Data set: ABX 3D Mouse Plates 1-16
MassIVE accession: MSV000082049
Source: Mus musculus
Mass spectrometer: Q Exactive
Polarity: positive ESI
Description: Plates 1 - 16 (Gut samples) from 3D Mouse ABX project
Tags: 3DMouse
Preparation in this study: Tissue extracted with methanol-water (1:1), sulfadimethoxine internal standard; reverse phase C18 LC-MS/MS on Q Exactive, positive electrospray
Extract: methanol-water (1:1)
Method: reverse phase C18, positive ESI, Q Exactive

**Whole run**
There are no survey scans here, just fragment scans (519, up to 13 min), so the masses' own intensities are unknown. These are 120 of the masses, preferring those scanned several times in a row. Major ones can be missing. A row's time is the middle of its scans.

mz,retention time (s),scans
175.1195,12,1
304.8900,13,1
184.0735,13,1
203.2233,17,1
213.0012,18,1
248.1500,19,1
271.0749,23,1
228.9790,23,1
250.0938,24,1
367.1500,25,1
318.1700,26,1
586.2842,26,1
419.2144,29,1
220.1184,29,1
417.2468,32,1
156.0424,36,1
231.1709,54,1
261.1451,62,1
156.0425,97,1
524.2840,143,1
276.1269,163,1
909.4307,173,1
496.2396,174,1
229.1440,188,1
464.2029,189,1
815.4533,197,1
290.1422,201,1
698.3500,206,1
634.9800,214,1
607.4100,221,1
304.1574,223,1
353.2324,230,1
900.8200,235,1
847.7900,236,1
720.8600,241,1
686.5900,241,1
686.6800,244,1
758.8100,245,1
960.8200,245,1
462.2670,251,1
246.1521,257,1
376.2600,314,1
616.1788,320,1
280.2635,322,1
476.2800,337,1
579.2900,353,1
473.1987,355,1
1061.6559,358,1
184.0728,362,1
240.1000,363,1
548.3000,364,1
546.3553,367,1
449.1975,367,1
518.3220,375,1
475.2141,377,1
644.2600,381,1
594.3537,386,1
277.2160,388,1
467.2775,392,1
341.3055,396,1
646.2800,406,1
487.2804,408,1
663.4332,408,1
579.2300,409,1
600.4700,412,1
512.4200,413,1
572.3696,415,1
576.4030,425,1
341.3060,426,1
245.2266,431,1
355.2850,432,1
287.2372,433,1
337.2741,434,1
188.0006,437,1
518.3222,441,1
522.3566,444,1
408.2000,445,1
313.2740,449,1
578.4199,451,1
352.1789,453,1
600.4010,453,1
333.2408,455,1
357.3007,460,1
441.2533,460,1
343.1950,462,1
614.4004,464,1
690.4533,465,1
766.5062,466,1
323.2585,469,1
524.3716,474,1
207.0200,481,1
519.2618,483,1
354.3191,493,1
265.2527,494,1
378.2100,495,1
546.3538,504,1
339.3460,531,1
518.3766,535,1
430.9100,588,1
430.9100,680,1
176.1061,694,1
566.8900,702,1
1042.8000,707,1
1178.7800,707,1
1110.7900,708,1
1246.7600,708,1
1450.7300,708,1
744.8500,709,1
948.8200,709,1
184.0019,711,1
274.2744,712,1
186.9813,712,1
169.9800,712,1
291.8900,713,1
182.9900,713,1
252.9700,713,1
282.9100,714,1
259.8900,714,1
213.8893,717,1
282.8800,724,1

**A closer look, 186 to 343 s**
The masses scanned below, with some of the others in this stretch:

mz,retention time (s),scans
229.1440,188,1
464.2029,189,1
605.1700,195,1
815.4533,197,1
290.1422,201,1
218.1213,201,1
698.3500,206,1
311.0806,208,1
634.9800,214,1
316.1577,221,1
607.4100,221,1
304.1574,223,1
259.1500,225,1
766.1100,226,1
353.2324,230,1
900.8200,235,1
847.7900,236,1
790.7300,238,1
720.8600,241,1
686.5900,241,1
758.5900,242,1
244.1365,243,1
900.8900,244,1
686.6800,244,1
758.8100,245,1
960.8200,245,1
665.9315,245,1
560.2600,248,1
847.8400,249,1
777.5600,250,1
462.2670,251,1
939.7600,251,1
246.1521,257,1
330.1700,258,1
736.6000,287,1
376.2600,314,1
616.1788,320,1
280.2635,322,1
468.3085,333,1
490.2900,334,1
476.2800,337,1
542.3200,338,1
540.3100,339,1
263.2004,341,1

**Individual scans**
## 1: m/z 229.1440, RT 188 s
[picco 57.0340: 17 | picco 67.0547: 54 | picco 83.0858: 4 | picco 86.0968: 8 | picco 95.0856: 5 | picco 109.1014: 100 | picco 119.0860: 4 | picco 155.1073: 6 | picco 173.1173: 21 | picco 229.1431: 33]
Ion C12H21O4+, likely [M+H]+ of C12H20O4; structure open. Estimated probability 0.98.
Annotated peaks:
229.1431 C12H21O4+ precursor
173.1173 C9H17O3+ (loss of C3H4O)
155.1073 C9H15O2+ (loss of C3H6O2)
119.0860 C9H11+
109.1014 C8H13+
95.0856 C7H11+
83.0858 C6H11+
67.0547 C5H7+
57.0340 C3H5O+

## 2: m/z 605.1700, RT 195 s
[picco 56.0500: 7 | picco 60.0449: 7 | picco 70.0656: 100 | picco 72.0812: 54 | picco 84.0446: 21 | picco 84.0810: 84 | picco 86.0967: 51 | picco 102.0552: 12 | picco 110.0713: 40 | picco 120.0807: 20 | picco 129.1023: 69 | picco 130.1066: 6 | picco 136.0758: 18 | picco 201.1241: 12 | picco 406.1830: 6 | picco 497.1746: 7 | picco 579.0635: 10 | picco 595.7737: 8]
Low-mass fragments fit 136.0758 C8H10NO+, 129.1023 C6H13N2O+, 120.0807 C8H10N+, 110.0713 C5H8N3+, 102.0552 C4H8NO2+, 86.0967 C5H12N+, 84.0810 C5H10N+, 84.0446 C4H6NO+, 72.0812 C4H10N+, 70.0656 C4H8N+, 60.0449 C2H6NO+, 56.0500 C3H6N+. Commonly read as 136.0758 (tyrosine immonium), 120.0807 (phenylalanine immonium), 110.0713 (histidine immonium), though other structures fit. Candidate ion formulas, none certain: C21H29N6O15+, score 0.12. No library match.

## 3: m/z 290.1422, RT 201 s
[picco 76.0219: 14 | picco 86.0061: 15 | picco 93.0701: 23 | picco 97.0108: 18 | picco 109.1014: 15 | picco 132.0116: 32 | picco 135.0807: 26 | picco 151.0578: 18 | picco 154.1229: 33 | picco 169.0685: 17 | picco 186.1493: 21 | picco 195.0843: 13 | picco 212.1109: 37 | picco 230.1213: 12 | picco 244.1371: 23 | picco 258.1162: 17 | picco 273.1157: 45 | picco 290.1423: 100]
Ion C13H24NO4S+, likely [M+H]+ of C13H23NO4S; structure open. Estimated probability 0.99. Likely class: Carboxylic acids and derivatives.
Chance of each structure for C13H23NO4S [M+H]+:
COC(=O)CCCCCCCC1NC(C(=O)O)CS1 (in silico) (19%)
other (81%)
Annotated peaks:
290.1423 C13H24NO4S+ precursor
273.1157 C13H21O4S+ (loss of NH3)
258.1162 C12H20NO3S+ (loss of CH4O)
244.1371 C12H22NO2S+ (loss of CH2O2)
230.1213 C11H20NO2S+ (loss of C2H4O2)
212.1109 C11H18NOS+ (loss of C2H6O3)
195.0843 C11H15OS+
186.1493 C10H20NO2+
169.0685 C9H13OS+
154.1229 C9H16NO+
151.0578 C9H11S+
135.0807 C9H11O+
132.0116 C4H6NO2S+
109.1014 C8H13+
97.0108 C5H5S+
93.0701 C7H9+
86.0061 C3H4NS+
76.0219 C2H6NS+

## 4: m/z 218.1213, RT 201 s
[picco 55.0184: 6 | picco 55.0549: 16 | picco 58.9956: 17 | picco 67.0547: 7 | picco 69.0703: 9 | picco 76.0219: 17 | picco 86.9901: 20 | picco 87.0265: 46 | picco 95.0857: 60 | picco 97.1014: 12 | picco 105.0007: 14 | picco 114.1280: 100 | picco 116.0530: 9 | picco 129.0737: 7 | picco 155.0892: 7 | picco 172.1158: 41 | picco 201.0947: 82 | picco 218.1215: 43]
Ion C10H20NO2S+, likely [M+H]+ of C10H19NO2S; structure open. Estimated probability 1.00.
Chance of each structure for C10H19NO2S [M+H]+:
2-hexyl-1,3-thiazolidine-4-carboxylic acid, CCCCCCC1NC(C(=O)O)CS1 (38%)
other (62%)
Annotated peaks:
218.1215 C10H20NO2S+ precursor
201.0947 C10H17O2S+ (loss of NH3)
172.1158 C9H18NS+ (loss of CH2O2)
155.0892 C9H15S+ (loss of CH5NO2)
129.0737 C7H13S+ (loss of C3H7NO2)
116.0530 C5H10NS+
114.1280 C7H16N+
105.0007 C3H5O2S+
97.1014 C7H13+
95.0857 C7H11+
87.0265 C4H7S+
86.9901 C3H3OS+
76.0219 C2H6NS+
69.0703 C5H9+
67.0547 C5H7+
58.9956 C2H3S+
55.0549 C4H7+
55.0184 C3H3O+

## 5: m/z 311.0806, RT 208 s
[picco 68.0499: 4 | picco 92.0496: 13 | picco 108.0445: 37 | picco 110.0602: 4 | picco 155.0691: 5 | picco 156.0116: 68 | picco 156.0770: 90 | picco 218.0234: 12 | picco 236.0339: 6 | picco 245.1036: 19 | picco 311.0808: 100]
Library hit: Sulfadimethoxine; C12H14N4O4S; [M+H]+; COc1cc(NS(=O)(=O)c2ccc(N)cc2)nc(OC)n1. No standard was run, so an isomer is possible.
Annotated peaks:
311.0808 C12H15N4O4S+ precursor
245.1036 C12H13N4O2+ (loss of H2O2S)
218.0234 C6H8N3O4S+ (piece *S(=O)(=O)Nc1cc(OC)nc(OC)n1)
156.0770 C6H10N3O2+ (piece *Nc1cc(OC)nc(OC)n1)
156.0116 C6H6NO2S+ (piece *S(=O)(=O)c1ccc(N)cc1)
110.0602 C6H8NO+
108.0445 C6H6NO+
92.0496 C6H6N+ (piece *c1ccc(N)cc1)

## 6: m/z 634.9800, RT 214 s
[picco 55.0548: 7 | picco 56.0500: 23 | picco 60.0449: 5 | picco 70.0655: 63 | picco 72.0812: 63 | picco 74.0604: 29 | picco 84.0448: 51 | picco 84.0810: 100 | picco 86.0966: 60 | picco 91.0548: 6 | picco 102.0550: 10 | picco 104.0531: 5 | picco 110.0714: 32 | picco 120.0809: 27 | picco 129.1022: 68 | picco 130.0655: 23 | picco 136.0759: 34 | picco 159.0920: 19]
Low-mass fragments fit 159.0920 C10H11N2+, 136.0759 C8H10NO+, 130.0655 C9H8N+, 120.0809 C8H10N+, 110.0714 C5H8N3+, 102.0550 C4H8NO2+, 91.0548 C7H7+, 86.0966 C5H12N+, 84.0810 C5H10N+, 84.0448 C4H6NO+, 74.0604 C3H8NO+, 72.0812 C4H10N+, 70.0655 C4H8N+, 60.0449 C2H6NO+, 56.0500 C3H6N+, 55.0548 C4H7+. Commonly read as 159.0920 (tryptophan immonium), 136.0759 (tyrosine immonium), 130.0655 (indole methylene), though other structures fit. No formula scored well. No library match.

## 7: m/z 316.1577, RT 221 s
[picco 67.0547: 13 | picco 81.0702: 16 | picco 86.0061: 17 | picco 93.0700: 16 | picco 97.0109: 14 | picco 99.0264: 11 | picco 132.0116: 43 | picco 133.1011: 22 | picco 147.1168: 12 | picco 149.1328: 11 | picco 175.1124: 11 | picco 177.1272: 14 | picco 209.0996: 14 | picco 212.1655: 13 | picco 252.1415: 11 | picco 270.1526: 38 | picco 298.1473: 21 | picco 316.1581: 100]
Ion C15H26NO4S+, likely [M+H]+ of C15H25NO4S; structure open. Estimated probability 0.79. Likely class: Carboxylic acids and derivatives.
Chance of each structure for C15H25NO4S [M+H]+:
O=C(O)CCCCCCC=CCCC1NC(C(=O)O)CS1 (in silico) (11%)
other (89%)
Annotated peaks:
316.1581 C15H26NO4S+ precursor
298.1473 C15H24NO3S+ (loss of H2O)
270.1526 C14H24NO2S+ (loss of CH2O2)
252.1415 C14H22NOS+ (loss of CH2O2 + H2O)
212.1655 C12H22NO2+
209.0996 C12H17OS+
177.1272 C12H17O+
175.1124 C12H15O+
149.1328 C11H17+
147.1168 C11H15+
133.1011 C10H13+
132.0116 C4H6NO2S+
99.0264 C5H7S+
97.0109 C5H5S+
93.0700 C7H9+
86.0061 C3H4NS+
81.0702 C6H9+
67.0547 C5H7+

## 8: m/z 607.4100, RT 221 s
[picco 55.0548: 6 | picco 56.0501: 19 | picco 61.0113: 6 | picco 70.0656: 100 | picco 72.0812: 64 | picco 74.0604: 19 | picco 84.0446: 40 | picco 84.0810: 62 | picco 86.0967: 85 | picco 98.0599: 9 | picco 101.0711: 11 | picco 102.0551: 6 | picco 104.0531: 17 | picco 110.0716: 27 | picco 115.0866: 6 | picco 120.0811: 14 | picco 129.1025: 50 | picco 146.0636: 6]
Low-mass fragments fit 129.1025 C6H13N2O+, 120.0811 C8H10N+, 115.0866 C5H11N2O+, 110.0716 C5H8N3+, 102.0551 C4H8NO2+, 101.0711 C4H9N2O+, 86.0967 C5H12N+, 84.0810 C5H10N+, 84.0446 C4H6NO+, 74.0604 C3H8NO+, 72.0812 C4H10N+, 70.0656 C4H8N+, 56.0501 C3H6N+, 55.0548 C4H7+. Commonly read as 110.0716 (histidine immonium), 86.0967 (leucine or isoleucine immonium), 84.0810 (lysine or pipecolate immonium), though other structures fit. No formula scored well. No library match.

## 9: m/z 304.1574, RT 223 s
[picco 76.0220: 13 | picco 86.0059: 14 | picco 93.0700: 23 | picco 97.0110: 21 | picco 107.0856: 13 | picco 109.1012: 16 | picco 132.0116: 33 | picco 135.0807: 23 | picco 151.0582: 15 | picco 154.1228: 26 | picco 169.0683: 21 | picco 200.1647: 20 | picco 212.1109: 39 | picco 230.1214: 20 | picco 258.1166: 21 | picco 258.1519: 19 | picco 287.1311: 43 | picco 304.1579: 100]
Best ion formula, uncertain: C14H26NO4S+. Estimated probability 0.87. Likely class: Carboxylic acids and derivatives.
Annotated peaks:
304.1579 C14H26NO4S+ precursor
287.1311 C14H23O4S+ (loss of NH3)
258.1519 C13H24NO2S+ (loss of CH2O2)
258.1166 C12H20NO3S+ (loss of C2H6O)
230.1214 C11H20NO2S+ (loss of C3H6O2)
212.1109 C11H18NOS+ (loss of C3H8O3)
200.1647 C11H22NO2+
169.0683 C9H13OS+
154.1228 C9H16NO+
151.0582 C9H11S+
135.0807 C9H11O+
132.0116 C4H6NO2S+
109.1012 C8H13+
107.0856 C8H11+
97.0110 C5H5S+
93.0700 C7H9+
86.0059 C3H4NS+
76.0220 C2H6NS+

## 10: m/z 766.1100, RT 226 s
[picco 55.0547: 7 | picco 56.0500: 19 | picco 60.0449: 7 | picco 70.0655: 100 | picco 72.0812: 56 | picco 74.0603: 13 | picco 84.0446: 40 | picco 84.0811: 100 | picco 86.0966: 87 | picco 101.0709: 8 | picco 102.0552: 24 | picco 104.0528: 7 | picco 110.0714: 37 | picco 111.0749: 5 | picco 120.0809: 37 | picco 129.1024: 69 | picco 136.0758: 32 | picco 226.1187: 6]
Low-mass fragments fit 136.0758 C8H10NO+, 129.1024 C6H13N2O+, 120.0809 C8H10N+, 110.0714 C5H8N3+, 102.0552 C4H8NO2+, 101.0709 C4H9N2O+, 86.0966 C5H12N+, 84.0811 C5H10N+, 84.0446 C4H6NO+, 74.0603 C3H8NO+, 72.0812 C4H10N+, 70.0655 C4H8N+, 60.0449 C2H6NO+, 56.0500 C3H6N+, 55.0547 C4H7+. Commonly read as 136.0758 (tyrosine immonium), 120.0809 (phenylalanine immonium), 110.0714 (histidine immonium), though other structures fit. No formula scored well. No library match.

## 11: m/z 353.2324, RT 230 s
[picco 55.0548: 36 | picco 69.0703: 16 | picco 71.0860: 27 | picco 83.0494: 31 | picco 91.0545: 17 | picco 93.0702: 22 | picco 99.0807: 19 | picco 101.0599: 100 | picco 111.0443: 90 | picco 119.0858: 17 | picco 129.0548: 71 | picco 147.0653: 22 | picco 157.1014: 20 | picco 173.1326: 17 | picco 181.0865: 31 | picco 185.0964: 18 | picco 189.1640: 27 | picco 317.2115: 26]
Ion formula C20H33O5+; adduct and structure open. Estimated probability 1.00.
Annotated peaks:
317.2115 C20H29O3+ (loss of 2 H2O)
189.1640 C14H21+
185.0964 C13H13O+
181.0865 C10H13O3+
173.1326 C13H17+
157.1014 C12H13+
147.0653 C6H11O4+
129.0548 C6H9O3+
119.0858 C9H11+
111.0443 C6H7O2+
101.0599 C5H9O2+
99.0807 C6H11O+
93.0702 C7H9+
91.0545 C7H7+
83.0494 C5H7O+
71.0860 C5H11+
69.0703 C5H9+
55.0548 C4H7+

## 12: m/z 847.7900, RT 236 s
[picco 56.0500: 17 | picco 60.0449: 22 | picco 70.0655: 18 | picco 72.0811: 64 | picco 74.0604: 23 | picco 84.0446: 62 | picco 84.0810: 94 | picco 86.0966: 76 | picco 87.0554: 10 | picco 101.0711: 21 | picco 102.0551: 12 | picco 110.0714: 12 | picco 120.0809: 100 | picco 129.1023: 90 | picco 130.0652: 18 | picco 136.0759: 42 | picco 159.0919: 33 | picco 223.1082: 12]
Low-mass fragments fit 159.0919 C10H11N2+, 136.0759 C8H10NO+, 130.0652 C9H8N+, 129.1023 C6H13N2O+, 120.0809 C8H10N+, 110.0714 C5H8N3+, 102.0551 C4H8NO2+, 101.0711 C4H9N2O+, 87.0554 C3H7N2O+, 86.0966 C5H12N+, 84.0810 C5H10N+, 84.0446 C4H6NO+, 74.0604 C3H8NO+, 72.0811 C4H10N+, 70.0655 C4H8N+, 60.0449 C2H6NO+, 56.0500 C3H6N+. Commonly read as 159.0919 (tryptophan immonium), 136.0759 (tyrosine immonium), 130.0652 (indole methylene), though other structures fit. No formula scored well. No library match.

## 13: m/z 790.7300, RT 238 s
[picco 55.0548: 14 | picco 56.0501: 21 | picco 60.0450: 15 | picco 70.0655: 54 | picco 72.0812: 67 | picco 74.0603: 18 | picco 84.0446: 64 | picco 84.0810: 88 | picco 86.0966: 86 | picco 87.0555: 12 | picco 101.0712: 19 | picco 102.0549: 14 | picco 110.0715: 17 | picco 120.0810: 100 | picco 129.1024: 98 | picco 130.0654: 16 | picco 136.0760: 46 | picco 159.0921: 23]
Low-mass fragments fit 159.0921 C10H11N2+, 136.0760 C8H10NO+, 130.0654 C9H8N+, 129.1024 C6H13N2O+, 120.0810 C8H10N+, 110.0715 C5H8N3+, 102.0549 C4H8NO2+, 101.0712 C4H9N2O+, 87.0555 C3H7N2O+, 86.0966 C5H12N+, 84.0810 C5H10N+, 84.0446 C4H6NO+, 74.0603 C3H8NO+, 72.0812 C4H10N+, 70.0655 C4H8N+, 60.0450 C2H6NO+, 56.0501 C3H6N+, 55.0548 C4H7+. Commonly read as 159.0921 (tryptophan immonium), 136.0760 (tyrosine immonium), 130.0654 (indole methylene), though other structures fit. No formula scored well. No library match.

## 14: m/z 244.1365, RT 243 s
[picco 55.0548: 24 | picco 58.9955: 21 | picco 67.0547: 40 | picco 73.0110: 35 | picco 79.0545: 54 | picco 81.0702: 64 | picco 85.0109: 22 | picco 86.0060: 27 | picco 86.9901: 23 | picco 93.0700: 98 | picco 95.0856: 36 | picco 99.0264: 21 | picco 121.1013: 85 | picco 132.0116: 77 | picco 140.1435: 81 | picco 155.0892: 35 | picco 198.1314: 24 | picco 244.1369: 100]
Ion formula C12H22NO2S+; adduct and structure open. Estimated probability 0.98. Likely class: Carboxylic acids and derivatives.
Annotated peaks:
244.1369 C12H22NO2S+ precursor
198.1314 C11H20NS+ (loss of CH2O2)
155.0892 C9H15S+ (loss of C3H7NO2)
140.1435 C9H18N+
132.0116 C4H6NO2S+
121.1013 C9H13+
99.0264 C5H7S+
95.0856 C7H11+
93.0700 C7H9+
86.9901 C3H3OS+
86.0060 C3H4NS+
85.0109 C4H5S+
81.0702 C6H9+
79.0545 C6H7+
73.0110 C3H5S+
67.0547 C5H7+
58.9955 C2H3S+
55.0548 C4H7+

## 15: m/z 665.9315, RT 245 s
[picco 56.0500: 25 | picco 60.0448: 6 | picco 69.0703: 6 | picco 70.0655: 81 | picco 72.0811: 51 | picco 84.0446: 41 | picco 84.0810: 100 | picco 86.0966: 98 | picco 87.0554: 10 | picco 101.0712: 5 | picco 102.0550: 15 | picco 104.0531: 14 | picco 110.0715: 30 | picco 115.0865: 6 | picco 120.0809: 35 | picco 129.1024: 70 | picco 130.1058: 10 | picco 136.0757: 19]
Low-mass fragments fit 129.1024 C6H13N2O+, 120.0809 C8H10N+, 115.0865 C5H11N2O+, 110.0715 C5H8N3+, 102.0550 C4H8NO2+, 101.0712 C4H9N2O+, 87.0554 C3H7N2O+, 86.0966 C5H12N+, 84.0810 C5H10N+, 84.0446 C4H6NO+, 72.0811 C4H10N+, 70.0655 C4H8N+, 69.0703 C5H9+, 60.0448 C2H6NO+, 56.0500 C3H6N+. Commonly read as 120.0809 (phenylalanine immonium), 110.0715 (histidine immonium), 86.0966 (leucine or isoleucine immonium), though other structures fit. No formula scored well. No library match.

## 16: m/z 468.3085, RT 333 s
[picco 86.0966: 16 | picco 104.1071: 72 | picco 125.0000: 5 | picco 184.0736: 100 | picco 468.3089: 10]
Fragments are those of a lysophosphatidylcholine. Mass fits LPC 14:0, C22H46NO7P, as [M+H]+. Branching and the place of the chain on the backbone are not determined.
Annotated peaks:
468.3089 C22H47NO7P+ precursor
184.0736 C5H15NO4P+
125.0000 C2H6O4P+
104.1071 C5H14NO+
86.0966 C5H12N+

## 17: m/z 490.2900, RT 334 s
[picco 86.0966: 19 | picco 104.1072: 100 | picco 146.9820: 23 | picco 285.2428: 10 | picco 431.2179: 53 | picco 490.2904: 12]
Comes out with scan 16, and the two masses fit one molecule, C22H46NO7P, as [M+H]+ there and [M+Na]+ here. C22H46NO7P, seen as [M+Na]+: LPC 14:0. The spectrum gives chain length, not branching or attachment site. Belongs to lysophosphatidylcholine.
Annotated peaks:
490.2904 C22H46NNaO7P+ precursor
431.2179 C19H37NaO7P+ (loss of C3H9N)
285.2428 C17H33O3+
146.9820 C2H5NaO4P+
104.1072 C5H14NO+
86.0966 C5H12N+

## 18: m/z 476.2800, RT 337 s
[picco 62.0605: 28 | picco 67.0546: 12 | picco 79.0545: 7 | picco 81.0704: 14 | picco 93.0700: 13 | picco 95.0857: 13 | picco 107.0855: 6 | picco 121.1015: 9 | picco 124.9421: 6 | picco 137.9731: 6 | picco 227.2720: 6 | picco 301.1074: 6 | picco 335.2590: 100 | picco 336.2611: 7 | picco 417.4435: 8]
lysophosphatidylethanolamine; LPE 18:3; C23H42NO7P; [M+H]+. Double-bond position and branching are not determined.
Annotated peaks:
335.2590 C21H35O3+
121.1015 C9H13+
107.0855 C8H11+
95.0857 C7H11+
93.0700 C7H9+
81.0704 C6H9+
79.0545 C6H7+
67.0546 C5H7+
62.0605 C2H8NO+

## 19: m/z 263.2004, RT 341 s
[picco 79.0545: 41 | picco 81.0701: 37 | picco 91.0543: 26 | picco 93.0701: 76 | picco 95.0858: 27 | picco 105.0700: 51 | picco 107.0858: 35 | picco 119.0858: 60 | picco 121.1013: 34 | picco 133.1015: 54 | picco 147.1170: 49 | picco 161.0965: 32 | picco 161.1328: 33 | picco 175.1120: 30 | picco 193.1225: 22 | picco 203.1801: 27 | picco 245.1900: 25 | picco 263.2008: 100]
Ion formula C17H27O2+; adduct and structure open. Estimated probability 1.00.
Annotated peaks:
263.2008 C17H27O2+ precursor
245.1900 C17H25O+ (loss of H2O)
203.1801 C15H23+ (loss of C2H4O2)
193.1225 C12H17O2+ (loss of C5H10)
175.1120 C12H15O+ (loss of C5H12O)
161.1328 C12H17+
161.0965 C11H13O+
147.1170 C11H15+
133.1015 C10H13+
121.1013 C9H13+
119.0858 C9H11+
107.0858 C8H11+
105.0700 C8H9+
95.0858 C7H11+
93.0701 C7H9+
91.0543 C7H7+
81.0701 C6H9+
79.0545 C6H7+

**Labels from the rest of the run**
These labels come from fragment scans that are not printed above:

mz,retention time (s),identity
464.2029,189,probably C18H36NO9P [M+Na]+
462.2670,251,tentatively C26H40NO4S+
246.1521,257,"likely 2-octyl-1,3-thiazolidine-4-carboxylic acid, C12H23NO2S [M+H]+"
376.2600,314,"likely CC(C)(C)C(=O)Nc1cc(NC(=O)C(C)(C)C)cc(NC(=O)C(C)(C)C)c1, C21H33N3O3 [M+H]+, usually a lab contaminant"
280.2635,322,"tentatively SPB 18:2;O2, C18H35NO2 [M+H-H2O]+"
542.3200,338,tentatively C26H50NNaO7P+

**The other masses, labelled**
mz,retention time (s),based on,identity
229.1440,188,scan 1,probably C12H20O4 [M+H]+
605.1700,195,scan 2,unlabelled
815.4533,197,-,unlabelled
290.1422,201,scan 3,probably C13H23NO4S [M+H]+
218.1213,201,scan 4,probably C10H19NO2S [M+H]+
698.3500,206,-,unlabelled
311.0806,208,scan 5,"putatively Sulfadimethoxine, C12H14N4O4S [M+H]+, often an added standard"
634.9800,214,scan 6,unlabelled
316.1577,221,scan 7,probably C15H25NO4S [M+H]+
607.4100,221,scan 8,unlabelled
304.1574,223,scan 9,tentatively C14H26NO4S+
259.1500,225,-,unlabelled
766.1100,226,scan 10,unlabelled
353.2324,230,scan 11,C20H33O5+
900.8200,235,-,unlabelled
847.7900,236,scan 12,unlabelled
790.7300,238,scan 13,unlabelled
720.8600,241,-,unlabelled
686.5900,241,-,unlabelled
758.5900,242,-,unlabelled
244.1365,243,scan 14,C12H22NO2S+
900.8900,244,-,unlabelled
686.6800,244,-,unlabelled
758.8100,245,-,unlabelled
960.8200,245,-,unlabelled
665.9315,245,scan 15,unlabelled
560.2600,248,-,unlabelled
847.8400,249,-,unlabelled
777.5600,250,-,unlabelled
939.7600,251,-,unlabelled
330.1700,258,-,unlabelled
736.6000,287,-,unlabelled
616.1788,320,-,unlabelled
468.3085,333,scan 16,"LPC 14:0, C22H46NO7P [M+H]+"
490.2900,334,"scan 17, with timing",probably [M+Na]+ of the molecule that gives 468.3085 (LPC 14:0)
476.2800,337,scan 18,"LPE 18:3, C23H42NO7P [M+H]+"
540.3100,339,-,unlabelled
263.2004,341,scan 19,C17H27O2+

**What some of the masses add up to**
- At 333 s, 2 masses probably come from one molecule, LPC 14:0 (C22H46NO7P): 468.3085 [M+H]+ and 490.2900 [M+Na]+.